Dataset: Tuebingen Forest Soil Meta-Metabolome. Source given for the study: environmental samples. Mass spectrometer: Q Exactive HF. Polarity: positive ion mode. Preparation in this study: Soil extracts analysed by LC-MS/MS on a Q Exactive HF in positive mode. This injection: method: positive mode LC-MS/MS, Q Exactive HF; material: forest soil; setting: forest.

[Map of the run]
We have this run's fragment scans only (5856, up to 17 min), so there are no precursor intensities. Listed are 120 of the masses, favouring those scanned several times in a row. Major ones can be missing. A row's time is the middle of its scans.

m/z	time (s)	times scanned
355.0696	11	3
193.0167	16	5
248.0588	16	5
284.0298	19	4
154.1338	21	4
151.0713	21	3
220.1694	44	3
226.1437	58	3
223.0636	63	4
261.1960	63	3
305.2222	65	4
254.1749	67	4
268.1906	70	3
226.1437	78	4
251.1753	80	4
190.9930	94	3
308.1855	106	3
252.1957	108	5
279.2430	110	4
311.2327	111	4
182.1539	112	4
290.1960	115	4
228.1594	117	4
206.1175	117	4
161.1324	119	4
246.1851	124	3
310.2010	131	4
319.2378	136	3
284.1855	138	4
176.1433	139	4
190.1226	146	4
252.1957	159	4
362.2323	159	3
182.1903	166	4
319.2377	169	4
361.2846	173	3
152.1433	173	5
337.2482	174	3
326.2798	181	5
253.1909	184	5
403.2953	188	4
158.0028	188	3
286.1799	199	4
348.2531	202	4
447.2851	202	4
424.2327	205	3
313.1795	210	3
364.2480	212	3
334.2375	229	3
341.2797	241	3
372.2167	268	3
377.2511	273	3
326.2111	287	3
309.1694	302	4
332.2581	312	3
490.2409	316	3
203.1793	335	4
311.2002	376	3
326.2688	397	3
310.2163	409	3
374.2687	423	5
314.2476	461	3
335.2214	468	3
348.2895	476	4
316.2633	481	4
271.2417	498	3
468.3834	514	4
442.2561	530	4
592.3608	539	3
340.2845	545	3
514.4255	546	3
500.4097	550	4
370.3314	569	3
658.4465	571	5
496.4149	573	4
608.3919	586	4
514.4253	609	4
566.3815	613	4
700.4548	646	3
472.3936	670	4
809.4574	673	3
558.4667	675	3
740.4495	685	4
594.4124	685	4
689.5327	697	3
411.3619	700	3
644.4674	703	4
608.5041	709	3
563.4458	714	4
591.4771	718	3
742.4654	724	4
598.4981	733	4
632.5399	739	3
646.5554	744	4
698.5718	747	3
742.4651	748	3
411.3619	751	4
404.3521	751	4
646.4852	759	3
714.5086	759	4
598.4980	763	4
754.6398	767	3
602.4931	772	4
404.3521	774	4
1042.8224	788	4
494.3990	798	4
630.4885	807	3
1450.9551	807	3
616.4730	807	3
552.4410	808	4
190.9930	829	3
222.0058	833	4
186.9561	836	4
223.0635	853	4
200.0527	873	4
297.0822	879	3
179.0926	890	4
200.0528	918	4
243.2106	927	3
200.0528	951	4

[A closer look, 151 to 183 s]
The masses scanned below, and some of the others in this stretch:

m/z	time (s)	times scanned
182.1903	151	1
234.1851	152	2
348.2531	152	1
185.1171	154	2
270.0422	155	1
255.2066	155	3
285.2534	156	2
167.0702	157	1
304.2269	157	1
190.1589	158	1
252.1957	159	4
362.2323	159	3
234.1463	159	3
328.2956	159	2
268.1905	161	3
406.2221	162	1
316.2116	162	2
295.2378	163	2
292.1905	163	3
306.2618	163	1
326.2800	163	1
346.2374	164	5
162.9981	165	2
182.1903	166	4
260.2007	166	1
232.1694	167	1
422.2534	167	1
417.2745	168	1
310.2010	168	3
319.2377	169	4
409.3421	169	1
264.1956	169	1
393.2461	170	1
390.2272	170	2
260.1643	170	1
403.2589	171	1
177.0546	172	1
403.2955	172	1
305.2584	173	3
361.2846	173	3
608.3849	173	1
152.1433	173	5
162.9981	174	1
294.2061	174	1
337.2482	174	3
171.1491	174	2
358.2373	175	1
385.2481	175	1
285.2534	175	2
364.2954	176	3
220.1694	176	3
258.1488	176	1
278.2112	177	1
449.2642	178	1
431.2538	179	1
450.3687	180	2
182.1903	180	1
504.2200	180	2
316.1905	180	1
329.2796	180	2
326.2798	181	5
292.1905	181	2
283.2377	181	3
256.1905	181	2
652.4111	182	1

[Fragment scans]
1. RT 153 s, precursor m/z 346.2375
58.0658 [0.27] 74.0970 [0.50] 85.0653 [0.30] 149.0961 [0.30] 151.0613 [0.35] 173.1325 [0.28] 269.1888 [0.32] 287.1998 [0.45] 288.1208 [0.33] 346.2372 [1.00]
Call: Ion formula C21H32NO3+; adduct and structure open.
Annotated peaks:
  346.2372 C21H32NO3+ (precursor)
  149.0961 C10H13O+
  85.0653 C5H9O+
  74.0970 C4H12N+
  58.0658 C3H8N+

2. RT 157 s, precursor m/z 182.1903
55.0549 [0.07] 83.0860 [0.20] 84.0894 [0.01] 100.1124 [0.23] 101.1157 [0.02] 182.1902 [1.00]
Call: Ion formula C12H24N+; adduct and structure open. Likely class: Organonitrogen compounds.
Annotated peaks:
  182.1902 C12H24N+ (precursor)
  100.1124 C6H14N+
  83.0860 C6H11+
  55.0549 C4H7+

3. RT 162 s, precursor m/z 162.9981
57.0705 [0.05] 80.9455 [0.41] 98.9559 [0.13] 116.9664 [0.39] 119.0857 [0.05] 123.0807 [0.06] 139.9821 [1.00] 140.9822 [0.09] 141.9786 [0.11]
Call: Reads as inorganic or metal-containing ion.

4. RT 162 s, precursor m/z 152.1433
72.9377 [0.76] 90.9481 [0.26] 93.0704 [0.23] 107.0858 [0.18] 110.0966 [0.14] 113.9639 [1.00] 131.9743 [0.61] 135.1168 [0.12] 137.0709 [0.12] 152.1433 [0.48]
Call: Ion formula probably C10H18N+. Much of the strong signal is not assigned to this ion.

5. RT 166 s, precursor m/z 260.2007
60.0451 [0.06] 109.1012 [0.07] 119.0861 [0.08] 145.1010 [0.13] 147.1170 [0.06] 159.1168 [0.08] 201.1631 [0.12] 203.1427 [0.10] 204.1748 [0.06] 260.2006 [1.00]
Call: Ion formula probably C17H26NO+.
Annotated peaks:
  260.2006 C17H26NO+ (precursor)
  204.1748 C14H22N+
  203.1427 C14H19O+
  201.1631 C15H21+
  119.0861 C9H11+
  109.1012 C8H13+
  60.0451 C2H6NO+

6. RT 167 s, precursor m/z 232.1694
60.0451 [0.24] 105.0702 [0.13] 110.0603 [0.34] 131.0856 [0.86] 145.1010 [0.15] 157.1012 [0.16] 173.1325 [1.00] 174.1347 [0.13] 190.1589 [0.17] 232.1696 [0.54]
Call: Ion formula probably C15H22NO+.
Annotated peaks:
  232.1696 C15H22NO+ (precursor)
  190.1589 C13H20N+
  110.0603 C6H8NO+
  105.0702 C8H9+
  60.0451 C2H6NO+

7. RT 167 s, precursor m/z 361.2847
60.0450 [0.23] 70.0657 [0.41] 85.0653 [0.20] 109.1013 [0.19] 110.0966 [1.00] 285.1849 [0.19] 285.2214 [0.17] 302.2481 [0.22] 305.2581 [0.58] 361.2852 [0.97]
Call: Small ions: 110.0966 C7H12N+, 109.1013 C8H13+, 85.0653 C5H9O+. No formula scored well. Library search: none.

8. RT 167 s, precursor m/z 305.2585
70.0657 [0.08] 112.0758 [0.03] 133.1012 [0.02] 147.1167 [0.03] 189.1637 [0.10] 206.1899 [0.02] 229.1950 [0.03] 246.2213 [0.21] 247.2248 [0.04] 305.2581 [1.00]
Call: Ion formula probably C19H33N2O+.
Annotated peaks:
  305.2581 C19H33N2O+ (precursor)
  246.2213 C17H28N+
  229.1950 C17H25+
  206.1899 C14H24N+
  189.1637 C14H21+
  112.0758 C6H10NO+
  70.0657 C4H8N+

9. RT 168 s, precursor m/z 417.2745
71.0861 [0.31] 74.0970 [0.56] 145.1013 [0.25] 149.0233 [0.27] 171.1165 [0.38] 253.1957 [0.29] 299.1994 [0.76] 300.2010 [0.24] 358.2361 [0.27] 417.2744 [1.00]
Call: Ion formula C24H37N2O4+; adduct and structure open. Another ion of the same compound would help confirm this.
Annotated peaks:
  417.2744 C24H37N2O4+ (precursor)
  253.1957 C19H25+
  149.0233 C8H5O3+
  74.0970 C4H12N+
  71.0861 C5H11+

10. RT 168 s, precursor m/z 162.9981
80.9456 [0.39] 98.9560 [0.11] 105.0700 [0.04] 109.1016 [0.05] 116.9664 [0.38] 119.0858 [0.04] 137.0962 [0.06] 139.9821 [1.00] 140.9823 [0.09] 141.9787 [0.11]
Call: Reads as inorganic or metal-containing ion.

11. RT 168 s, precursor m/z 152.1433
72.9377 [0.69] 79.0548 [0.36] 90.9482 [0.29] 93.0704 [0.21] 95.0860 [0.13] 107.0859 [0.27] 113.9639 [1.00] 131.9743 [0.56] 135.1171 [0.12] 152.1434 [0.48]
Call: Ion formula probably C10H18N+. Much of the strong signal is not assigned to this ion.

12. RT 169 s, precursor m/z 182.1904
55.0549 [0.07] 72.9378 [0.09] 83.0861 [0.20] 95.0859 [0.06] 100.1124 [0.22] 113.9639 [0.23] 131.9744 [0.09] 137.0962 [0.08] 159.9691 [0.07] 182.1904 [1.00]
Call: Ion formula C12H24N+; adduct and structure open.

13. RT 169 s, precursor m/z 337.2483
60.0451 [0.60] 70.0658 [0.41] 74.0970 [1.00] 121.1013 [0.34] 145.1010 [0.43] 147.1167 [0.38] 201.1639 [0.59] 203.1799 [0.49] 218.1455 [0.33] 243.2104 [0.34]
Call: Ion formula probably C19H33N2O3+. Another ion of the same compound would help confirm this.
Annotated peaks:
  243.2104 C18H27+
  203.1799 C15H23+
  201.1639 C15H21+
  74.0970 C4H12N+
  70.0658 C4H8N+
  60.0451 C2H6NO+

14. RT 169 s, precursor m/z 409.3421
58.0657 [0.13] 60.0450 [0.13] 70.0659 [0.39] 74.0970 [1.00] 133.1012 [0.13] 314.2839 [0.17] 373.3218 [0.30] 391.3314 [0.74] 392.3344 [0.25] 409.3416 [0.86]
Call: Ion formula probably C24H45N2O3+.
Annotated peaks:
  409.3416 C24H45N2O3+ (precursor)
  391.3314 C24H43N2O2+
  373.3218 C24H41N2O+
  314.2839 C22H36N+
  74.0970 C4H12N+
  70.0659 C4H8N+
  60.0450 C2H6NO+
  58.0657 C3H8N+

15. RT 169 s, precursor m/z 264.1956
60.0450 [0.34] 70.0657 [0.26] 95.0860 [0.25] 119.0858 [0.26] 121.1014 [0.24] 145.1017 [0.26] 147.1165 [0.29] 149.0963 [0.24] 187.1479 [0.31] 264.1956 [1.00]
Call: Ion formula C16H26NO2+; adduct and structure open.
Annotated peaks:
  264.1956 C16H26NO2+ (precursor)
  187.1479 C14H19+
  149.0963 C10H13O+
  119.0858 C9H11+
  95.0860 C7H11+

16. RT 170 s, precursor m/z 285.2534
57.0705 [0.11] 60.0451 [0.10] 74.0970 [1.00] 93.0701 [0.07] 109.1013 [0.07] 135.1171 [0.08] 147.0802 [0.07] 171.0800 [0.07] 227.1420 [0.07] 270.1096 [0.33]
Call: Small ions: 109.1013 C8H13+, 74.0970 C4H12N+. No formula scored well. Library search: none.

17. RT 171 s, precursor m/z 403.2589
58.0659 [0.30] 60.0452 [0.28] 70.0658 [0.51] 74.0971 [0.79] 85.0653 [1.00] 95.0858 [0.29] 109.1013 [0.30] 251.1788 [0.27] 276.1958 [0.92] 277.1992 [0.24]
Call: Ion formula probably C23H35N2O4+. Another ion of the same compound would help confirm this.
Annotated peaks:
  276.1958 C17H26NO2+
  251.1788 C19H23+
  109.1013 C8H13+
  95.0858 C7H11+
  85.0653 C5H9O+
  74.0971 C4H12N+
  70.0658 C4H8N+
  60.0452 C2H6NO+
  58.0659 C3H8N+

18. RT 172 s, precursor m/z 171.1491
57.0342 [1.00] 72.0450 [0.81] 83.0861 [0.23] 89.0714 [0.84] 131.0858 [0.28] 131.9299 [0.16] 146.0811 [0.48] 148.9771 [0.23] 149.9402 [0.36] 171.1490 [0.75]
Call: C9H19N2O+; most likely C9H18N2O as [M+H]+. No structure assigned.
Annotated peaks:
  171.1490 C9H19N2O+ (precursor)
  89.0714 C3H9N2O+
  83.0861 C6H11+
  72.0450 C3H6NO+
  57.0342 C3H5O+

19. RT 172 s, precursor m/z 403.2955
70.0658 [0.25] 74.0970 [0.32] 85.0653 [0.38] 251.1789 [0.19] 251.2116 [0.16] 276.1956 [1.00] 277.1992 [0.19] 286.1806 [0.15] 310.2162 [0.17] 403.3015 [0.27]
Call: Ion formula probably C24H39N2O3+. Another ion of the same compound would help confirm this.
Annotated peaks:
  310.2162 C21H28NO+
  286.1806 C18H24NO2+
  276.1956 C17H26NO2+
  251.2116 C15H27N2O+
  85.0653 C5H9O+
  74.0970 C4H12N+
  70.0658 C4H8N+

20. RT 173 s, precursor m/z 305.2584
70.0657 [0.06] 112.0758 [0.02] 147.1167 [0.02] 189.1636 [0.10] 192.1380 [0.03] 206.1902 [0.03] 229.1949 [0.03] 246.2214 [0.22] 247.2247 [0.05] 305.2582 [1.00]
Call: Ion formula probably C19H33N2O+.
Annotated peaks:
  305.2582 C19H33N2O+ (precursor)
  246.2214 C17H28N+
  229.1949 C17H25+
  206.1902 C14H24N+
  192.1380 C12H18NO+
  189.1636 C14H21+
  112.0758 C6H10NO+
  70.0657 C4H8N+

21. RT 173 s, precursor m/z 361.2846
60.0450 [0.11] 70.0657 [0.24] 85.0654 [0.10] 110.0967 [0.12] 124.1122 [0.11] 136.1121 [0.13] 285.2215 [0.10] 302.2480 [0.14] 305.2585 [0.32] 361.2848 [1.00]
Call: Small ions: 136.1121 C9H14N+, 124.1122 C8H14N+, 110.0967 C7H12N+, 85.0654 C5H9O+. No formula scored well. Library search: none.

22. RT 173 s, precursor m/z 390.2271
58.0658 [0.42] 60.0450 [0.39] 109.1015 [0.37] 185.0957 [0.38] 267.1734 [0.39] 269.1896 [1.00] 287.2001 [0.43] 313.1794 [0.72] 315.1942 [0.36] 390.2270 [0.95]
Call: Ion formula C22H32NO5+; adduct and structure open.
Annotated peaks:
  390.2270 C22H32NO5+ (precursor)
  313.1794 C20H25O3+
  287.2001 C19H27O2+
  269.1896 C19H25O+
  185.0957 C13H13O+
  109.1015 C8H13+

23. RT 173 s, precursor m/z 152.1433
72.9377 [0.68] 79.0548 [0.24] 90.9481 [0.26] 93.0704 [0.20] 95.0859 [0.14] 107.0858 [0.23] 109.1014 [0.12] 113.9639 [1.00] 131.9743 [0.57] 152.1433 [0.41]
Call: Ion formula probably C10H18N+. Much of the strong signal is not assigned to this ion.

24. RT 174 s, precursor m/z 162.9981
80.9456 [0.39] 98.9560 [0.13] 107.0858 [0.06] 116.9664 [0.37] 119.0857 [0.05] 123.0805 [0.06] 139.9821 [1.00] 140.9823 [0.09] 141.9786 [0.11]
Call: Reads as inorganic or metal-containing ion.

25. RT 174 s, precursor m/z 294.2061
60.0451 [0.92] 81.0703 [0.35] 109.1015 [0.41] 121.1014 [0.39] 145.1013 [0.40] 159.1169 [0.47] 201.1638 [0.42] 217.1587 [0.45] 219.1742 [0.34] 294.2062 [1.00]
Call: Ion formula C17H28NO3+; adduct and structure open.
Annotated peaks:
  294.2062 C17H28NO3+ (precursor)
  219.1742 C15H23O+
  217.1587 C15H21O+
  201.1638 C15H21+
  109.1015 C8H13+
  81.0703 C6H9+
  60.0451 C2H6NO+

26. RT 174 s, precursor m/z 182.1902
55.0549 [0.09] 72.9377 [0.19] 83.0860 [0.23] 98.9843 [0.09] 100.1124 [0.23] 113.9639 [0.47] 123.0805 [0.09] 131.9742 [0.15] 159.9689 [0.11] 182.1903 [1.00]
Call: Ion formula C12H24N+; adduct and structure open.

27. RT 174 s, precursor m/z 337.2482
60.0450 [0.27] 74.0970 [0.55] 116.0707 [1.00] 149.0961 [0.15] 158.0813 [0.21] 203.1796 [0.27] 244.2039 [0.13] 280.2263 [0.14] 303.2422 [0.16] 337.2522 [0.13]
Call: Small ions: 158.0813 C7H12NO3+, 149.0961 C10H13O+, 116.0707 C5H10NO2+, 74.0970 C4H12N+. Candidate ion formulas, none certain: C19H33N2O3+, score 0.42. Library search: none.

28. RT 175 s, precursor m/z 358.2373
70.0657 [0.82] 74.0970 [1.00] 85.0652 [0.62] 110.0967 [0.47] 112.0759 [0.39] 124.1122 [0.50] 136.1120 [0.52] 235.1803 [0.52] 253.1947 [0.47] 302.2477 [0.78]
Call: Ion formula probably C22H32NO3+.
Annotated peaks:
  302.2477 C20H32NO+
  253.1947 C19H25+
  136.1120 C9H14N+
  124.1122 C8H14N+
  112.0759 C6H10NO+
  110.0967 C7H12N+
  85.0652 C5H9O+
  74.0970 C4H12N+
  70.0657 C4H8N+

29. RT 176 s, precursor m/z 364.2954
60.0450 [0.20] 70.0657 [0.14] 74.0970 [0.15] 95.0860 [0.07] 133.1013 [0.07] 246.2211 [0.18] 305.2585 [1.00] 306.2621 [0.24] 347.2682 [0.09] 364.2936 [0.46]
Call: Candidate ion formulas, none certain: C21H38N3O2+, score 0.80. Top candidate: [M+H]+ of C21H37N3O2. Assuming C21H38N3O2+: peaks explained: 305.2585 C19H33N2O+, 246.2211 C17H28N+, 95.0860 C7H11+, 74.0970 C4H12N+, 70.0657 C4H8N+, 60.0450 C2H6NO+. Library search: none.

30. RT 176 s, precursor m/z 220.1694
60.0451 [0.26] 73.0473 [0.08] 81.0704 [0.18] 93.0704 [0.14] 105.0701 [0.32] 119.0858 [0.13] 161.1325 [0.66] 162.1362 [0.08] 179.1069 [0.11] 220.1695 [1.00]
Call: Ion formula C14H22NO+; adduct and structure open.
Annotated peaks:
  220.1695 C14H22NO+ (precursor)
  119.0858 C9H11+
  105.0701 C8H9+
  93.0704 C7H9+
  81.0704 C6H9+
  60.0451 C2H6NO+

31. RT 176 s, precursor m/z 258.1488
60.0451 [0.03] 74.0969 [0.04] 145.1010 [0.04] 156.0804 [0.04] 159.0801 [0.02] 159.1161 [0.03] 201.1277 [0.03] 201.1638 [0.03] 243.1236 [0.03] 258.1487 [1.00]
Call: Ion formula C16H20NO2+; adduct and structure open.
Annotated peaks:
  258.1487 C16H20NO2+ (precursor)
  201.1277 C14H17O+
  159.0801 C11H11O+
  156.0804 C11H10N+
  74.0969 C4H12N+
  60.0451 C2H6NO+

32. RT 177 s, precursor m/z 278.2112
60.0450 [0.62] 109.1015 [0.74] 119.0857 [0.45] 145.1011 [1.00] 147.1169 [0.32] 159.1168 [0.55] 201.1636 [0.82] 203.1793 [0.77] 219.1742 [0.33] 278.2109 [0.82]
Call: Ion formula probably C17H28NO2+.
Annotated peaks:
  278.2109 C17H28NO2+ (precursor)
  219.1742 C15H23O+
  203.1793 C15H23+
  201.1636 C15H21+
  119.0857 C9H11+
  109.1015 C8H13+
  60.0450 C2H6NO+

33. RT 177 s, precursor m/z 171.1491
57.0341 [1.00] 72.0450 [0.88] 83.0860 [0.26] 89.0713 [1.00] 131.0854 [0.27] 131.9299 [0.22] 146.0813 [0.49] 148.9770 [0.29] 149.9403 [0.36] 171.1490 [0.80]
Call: C9H19N2O+; most likely C9H18N2O as [M+H]+. No structure assigned.
Annotated peaks:
  171.1490 C9H19N2O+ (precursor)
  89.0713 C3H9N2O+
  83.0860 C6H11+
  72.0450 C3H6NO+
  57.0341 C3H5O+

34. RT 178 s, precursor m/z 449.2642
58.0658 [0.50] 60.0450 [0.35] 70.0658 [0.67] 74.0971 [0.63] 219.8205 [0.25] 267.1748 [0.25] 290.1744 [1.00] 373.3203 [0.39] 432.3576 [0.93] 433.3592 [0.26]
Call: Ion formula probably C24H37N2O6+. Another ion of the same compound would help confirm this.
Annotated peaks:
  290.1744 C17H24NO3+
  267.1748 C19H23O+
  74.0971 C4H12N+
  70.0658 C4H8N+
  60.0450 C2H6NO+
  58.0658 C3H8N+

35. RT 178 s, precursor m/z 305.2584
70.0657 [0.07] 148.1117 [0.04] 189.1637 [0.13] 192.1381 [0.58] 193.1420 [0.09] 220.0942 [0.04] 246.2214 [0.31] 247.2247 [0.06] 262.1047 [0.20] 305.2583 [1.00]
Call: Ion formula probably C19H33N2O+.
Annotated peaks:
  305.2583 C19H33N2O+ (precursor)
  246.2214 C17H28N+
  192.1381 C12H18NO+
  189.1637 C14H21+
  148.1117 C10H14N+
  70.0657 C4H8N+

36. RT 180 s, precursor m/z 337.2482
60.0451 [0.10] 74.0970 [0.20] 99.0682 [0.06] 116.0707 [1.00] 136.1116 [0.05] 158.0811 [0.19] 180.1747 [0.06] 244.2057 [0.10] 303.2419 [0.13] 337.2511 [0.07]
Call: Ion formula probably C19H33N2O3+. Another ion of the same compound would help confirm this.
Annotated peaks:
  337.2511 C19H33N2O3+ (precursor)
  244.2057 C17H26N+
  180.1747 C12H22N+
  158.0811 C7H12NO3+
  136.1116 C9H14N+
  116.0707 C5H10NO2+
  74.0970 C4H12N+
  60.0451 C2H6NO+

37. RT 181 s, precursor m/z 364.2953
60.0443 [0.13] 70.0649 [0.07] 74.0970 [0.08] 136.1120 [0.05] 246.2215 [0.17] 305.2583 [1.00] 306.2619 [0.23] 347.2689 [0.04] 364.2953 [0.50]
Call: Candidate ion formulas, none certain: C21H38N3O2+, score 0.89. Top candidate: [M+H]+ of C21H37N3O2. Assuming C21H38N3O2+: fragments: 347.2689 C21H35N2O2+, 305.2583 C19H33N2O+, 246.2215 C17H28N+, 136.1120 C9H14N+, 74.0970 C4H12N+, 70.0649 C4H8N+, 60.0443 C2H6NO+. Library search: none.

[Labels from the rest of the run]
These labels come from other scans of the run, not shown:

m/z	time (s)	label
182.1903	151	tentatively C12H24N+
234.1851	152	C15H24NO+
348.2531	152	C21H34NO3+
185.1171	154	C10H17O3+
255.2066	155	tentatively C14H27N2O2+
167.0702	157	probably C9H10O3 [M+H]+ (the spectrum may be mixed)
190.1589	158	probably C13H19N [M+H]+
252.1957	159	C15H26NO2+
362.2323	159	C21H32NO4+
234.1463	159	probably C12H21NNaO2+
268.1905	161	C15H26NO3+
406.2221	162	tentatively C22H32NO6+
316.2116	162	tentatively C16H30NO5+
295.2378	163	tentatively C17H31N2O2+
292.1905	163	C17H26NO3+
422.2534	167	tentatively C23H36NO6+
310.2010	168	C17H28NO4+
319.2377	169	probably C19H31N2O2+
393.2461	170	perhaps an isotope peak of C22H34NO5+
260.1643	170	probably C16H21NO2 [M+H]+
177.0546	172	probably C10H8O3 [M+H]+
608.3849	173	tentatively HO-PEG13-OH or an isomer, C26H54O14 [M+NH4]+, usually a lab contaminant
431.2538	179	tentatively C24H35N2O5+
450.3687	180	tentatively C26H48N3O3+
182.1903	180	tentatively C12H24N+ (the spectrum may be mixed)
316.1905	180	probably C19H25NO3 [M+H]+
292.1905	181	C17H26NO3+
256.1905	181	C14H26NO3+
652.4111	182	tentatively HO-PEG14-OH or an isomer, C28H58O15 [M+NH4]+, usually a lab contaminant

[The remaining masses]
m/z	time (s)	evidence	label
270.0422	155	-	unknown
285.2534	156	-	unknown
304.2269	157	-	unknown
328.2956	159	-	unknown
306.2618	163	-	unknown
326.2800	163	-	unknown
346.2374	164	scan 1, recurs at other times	C21H32NO3+ (perhaps background, or a peak's tail)
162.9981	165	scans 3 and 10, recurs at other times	probably an inorganic or metal-containing ion (perhaps background, or a peak's tail)
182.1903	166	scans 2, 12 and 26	C12H24N+
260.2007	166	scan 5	tentatively C17H26NO+
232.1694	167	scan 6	tentatively C15H22NO+
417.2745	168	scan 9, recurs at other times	probably C24H37N2O4+ (perhaps background, or a peak's tail)
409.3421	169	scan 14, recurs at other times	tentatively C24H45N2O3+ (perhaps background, or a peak's tail)
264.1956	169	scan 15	C16H26NO2+
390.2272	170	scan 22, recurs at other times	C22H32NO5+ (perhaps background, or a peak's tail)
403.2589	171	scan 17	tentatively C23H35N2O4+
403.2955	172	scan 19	tentatively C24H39N2O3+
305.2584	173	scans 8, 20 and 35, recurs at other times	tentatively C19H33N2O+ (perhaps background, or a peak's tail)
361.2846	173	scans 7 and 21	unknown
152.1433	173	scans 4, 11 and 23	tentatively C10H18N+ (the spectrum may be mixed)
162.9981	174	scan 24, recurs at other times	probably an inorganic or metal-containing ion (perhaps background, or a peak's tail)
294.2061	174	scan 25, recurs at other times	C17H28NO3+ (perhaps background, or a peak's tail)
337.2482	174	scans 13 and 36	tentatively C19H33N2O3+
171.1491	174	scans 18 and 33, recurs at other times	probably C9H18N2O [M+H]+ (perhaps background, or a peak's tail)
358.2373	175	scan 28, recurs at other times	tentatively C22H32NO3+ (perhaps background, or a peak's tail)
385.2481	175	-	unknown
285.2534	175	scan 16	unknown
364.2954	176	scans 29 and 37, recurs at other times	unknown (perhaps background, or a peak's tail)
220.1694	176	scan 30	C14H22NO+
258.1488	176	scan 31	C16H20NO2+
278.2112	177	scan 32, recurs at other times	tentatively C17H28NO2+ (perhaps background, or a peak's tail)
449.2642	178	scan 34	tentatively C24H37N2O6+
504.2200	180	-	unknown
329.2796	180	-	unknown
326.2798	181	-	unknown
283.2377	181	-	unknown